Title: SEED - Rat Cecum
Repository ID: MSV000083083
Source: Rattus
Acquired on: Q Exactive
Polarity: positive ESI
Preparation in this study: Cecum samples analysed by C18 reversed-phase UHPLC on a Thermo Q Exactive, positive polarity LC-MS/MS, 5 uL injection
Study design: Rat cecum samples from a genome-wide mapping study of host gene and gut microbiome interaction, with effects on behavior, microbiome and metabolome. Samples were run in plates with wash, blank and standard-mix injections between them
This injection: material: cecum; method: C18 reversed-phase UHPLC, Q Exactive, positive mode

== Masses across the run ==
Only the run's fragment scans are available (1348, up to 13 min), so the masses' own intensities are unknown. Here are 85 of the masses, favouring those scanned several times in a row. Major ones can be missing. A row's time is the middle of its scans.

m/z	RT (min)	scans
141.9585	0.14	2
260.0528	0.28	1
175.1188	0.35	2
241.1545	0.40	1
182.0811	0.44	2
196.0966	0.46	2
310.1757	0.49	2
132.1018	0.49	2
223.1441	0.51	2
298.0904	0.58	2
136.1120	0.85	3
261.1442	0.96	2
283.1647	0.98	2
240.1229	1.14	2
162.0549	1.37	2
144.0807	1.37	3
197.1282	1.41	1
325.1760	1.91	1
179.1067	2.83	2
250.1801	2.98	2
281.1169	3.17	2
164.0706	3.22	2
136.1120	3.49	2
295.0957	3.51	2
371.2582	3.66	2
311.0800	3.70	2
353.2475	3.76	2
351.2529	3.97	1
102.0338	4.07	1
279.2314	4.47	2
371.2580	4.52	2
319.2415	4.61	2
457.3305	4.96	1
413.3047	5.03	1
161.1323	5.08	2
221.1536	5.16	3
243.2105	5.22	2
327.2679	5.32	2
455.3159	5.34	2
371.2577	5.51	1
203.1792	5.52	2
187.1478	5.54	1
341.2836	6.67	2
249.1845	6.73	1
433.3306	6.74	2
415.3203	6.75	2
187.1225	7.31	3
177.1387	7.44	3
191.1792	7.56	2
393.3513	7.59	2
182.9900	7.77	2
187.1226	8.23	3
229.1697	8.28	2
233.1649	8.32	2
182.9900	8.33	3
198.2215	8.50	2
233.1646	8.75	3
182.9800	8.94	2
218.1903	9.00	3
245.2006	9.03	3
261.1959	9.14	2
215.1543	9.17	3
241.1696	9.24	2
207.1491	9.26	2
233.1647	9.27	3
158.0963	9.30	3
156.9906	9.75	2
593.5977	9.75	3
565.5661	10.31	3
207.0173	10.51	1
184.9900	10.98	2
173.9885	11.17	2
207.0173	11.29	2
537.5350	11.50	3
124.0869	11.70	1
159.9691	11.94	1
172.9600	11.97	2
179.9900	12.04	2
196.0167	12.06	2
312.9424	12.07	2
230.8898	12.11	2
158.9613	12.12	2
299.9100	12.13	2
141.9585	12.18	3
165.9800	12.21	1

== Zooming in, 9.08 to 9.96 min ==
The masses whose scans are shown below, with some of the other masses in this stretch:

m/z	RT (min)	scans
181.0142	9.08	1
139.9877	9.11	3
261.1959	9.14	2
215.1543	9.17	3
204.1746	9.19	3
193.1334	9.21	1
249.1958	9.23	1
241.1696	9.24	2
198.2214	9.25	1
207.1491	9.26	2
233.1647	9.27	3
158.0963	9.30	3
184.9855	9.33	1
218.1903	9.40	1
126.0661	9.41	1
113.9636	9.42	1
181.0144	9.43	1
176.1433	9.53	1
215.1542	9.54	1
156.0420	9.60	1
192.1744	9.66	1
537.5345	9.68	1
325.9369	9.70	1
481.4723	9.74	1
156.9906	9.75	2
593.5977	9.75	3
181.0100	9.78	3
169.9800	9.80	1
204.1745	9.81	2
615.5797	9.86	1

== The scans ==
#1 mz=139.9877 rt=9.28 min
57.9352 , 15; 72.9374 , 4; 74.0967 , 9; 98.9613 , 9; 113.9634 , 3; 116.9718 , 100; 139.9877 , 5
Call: Likely inorganic or metal-containing ion. This scan alone may not settle the call. Confidence 0.78.

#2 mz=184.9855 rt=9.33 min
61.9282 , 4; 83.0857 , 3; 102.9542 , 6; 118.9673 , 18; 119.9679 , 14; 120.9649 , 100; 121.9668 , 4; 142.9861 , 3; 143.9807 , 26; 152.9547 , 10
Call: Likely inorganic or metal-containing ion. Confidence 0.80.

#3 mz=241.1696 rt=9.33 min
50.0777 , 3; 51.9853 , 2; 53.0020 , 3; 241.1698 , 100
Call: Tentative composition C16H21N2+. This scan alone may not settle the call.

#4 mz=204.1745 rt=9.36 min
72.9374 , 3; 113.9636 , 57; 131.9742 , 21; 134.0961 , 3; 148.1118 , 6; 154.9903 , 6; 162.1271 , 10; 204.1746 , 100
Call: Tentative composition C14H22N+. This scan alone may not settle the call.

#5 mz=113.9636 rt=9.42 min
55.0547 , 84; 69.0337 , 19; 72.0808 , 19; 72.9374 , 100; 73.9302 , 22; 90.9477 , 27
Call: Probably not a sample metabolite as such: iron adduct ion, FeC2H4NO+. Confidence 0.97.

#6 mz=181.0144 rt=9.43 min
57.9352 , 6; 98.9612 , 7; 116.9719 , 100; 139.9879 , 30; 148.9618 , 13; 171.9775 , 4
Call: Likely inorganic or metal-containing ion. Confidence 0.80.

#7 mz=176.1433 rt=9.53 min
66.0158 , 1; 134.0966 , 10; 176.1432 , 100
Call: Ion formula C12H18N+; adduct and structure open. This scan alone may not settle the call. Confidence 0.98.
Fragment ions:
- 134.0966 C9H12N+ (loss of C3H6)
- 176.1432 C12H18N+ (precursor)

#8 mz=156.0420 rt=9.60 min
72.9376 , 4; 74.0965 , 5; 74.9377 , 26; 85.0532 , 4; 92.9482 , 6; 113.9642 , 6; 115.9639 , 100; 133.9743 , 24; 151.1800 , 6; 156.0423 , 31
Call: Likely inorganic or metal-containing ion. Confidence 0.80.

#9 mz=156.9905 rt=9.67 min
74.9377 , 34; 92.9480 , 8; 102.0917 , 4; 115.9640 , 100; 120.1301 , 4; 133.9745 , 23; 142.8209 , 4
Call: Likely inorganic or metal-containing ion. Confidence 0.80.

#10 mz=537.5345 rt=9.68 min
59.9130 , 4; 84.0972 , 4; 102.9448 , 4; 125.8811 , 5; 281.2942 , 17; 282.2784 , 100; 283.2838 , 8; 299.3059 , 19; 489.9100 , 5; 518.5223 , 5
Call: [M+H]+ of C34H68N2O2; a weak lead is N-[2-(hexadecanoylamino)ethyl]hexadecanamide, CCCCCCCCCCCCCCCC(=O)NCCNC(=O)CCCCCCCCCCCCCCC or something close to it. Confidence 0.67. Class: Fatty Acyls.
Fragment ions:
- 281.2942 C18H37N2+
- 282.2784 C18H36NO+
- 299.3059 C18H39N2O+

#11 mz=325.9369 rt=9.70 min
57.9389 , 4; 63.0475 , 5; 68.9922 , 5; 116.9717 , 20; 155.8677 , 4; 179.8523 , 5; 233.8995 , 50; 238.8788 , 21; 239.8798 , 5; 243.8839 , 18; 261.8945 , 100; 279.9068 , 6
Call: Likely inorganic or metal-containing ion. Confidence 0.80.

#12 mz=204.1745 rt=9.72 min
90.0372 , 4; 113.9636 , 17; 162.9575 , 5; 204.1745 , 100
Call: Tentative composition C14H22N+. This scan alone may not settle the call.

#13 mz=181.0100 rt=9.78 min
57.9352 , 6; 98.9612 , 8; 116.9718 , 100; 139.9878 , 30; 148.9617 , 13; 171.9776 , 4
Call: Likely inorganic or metal-containing ion. Confidence 0.80.

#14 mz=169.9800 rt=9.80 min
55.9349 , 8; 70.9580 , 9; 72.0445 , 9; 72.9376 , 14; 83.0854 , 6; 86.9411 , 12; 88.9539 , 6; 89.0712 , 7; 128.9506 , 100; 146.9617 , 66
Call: Likely inorganic or metal-containing ion. Confidence 0.80.

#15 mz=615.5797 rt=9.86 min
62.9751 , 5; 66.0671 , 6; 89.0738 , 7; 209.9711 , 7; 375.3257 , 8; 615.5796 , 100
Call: Ion formula C38H76N2NaO2+; adduct and structure open. Another ion of the same compound would help confirm this.

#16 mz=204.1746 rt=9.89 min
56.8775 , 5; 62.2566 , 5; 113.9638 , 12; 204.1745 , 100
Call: Ion formula C14H22N+; adduct and structure open. This scan alone may not settle the call.

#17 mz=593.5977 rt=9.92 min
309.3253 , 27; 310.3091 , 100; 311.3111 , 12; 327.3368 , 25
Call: Ion formula C38H77N2O2+; adduct and structure open.

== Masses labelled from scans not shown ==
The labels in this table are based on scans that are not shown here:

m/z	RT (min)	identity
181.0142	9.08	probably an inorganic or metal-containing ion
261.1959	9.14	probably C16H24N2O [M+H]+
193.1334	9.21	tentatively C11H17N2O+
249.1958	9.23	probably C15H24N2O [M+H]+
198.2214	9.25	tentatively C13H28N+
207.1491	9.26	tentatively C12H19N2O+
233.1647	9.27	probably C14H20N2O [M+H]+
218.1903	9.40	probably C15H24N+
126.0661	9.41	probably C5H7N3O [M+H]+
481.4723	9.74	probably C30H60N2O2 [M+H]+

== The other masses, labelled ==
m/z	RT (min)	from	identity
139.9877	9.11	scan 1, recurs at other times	probably an inorganic or metal-containing ion (perhaps background, or a peak's tail)
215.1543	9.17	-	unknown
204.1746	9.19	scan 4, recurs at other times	tentatively C14H22N+ (perhaps background, or a peak's tail)
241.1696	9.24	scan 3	tentatively C16H21N2+
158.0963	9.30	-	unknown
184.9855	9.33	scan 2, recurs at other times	probably an inorganic or metal-containing ion (perhaps background, or a peak's tail)
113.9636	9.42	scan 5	probably an iron adduct ion
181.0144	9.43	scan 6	probably an inorganic or metal-containing ion
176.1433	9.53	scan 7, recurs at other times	probably C12H18N+ (perhaps background, or a peak's tail)
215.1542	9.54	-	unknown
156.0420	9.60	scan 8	probably an inorganic or metal-containing ion
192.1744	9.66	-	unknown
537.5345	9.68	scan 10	tentatively N-[2-(hexadecanoylamino)ethyl]hexadecanamide or an isomer, C34H68N2O2 [M+H]+, usually a lab contaminant
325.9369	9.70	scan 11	probably an inorganic or metal-containing ion
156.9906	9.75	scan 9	probably an inorganic or metal-containing ion
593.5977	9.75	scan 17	probably C38H77N2O2+
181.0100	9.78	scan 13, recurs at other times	probably an inorganic or metal-containing ion (perhaps background, or a peak's tail)
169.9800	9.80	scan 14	probably an inorganic or metal-containing ion
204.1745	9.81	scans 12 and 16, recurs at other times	tentatively C14H22N+ (perhaps background, or a peak's tail)
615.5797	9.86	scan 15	probably C38H76N2NaO2+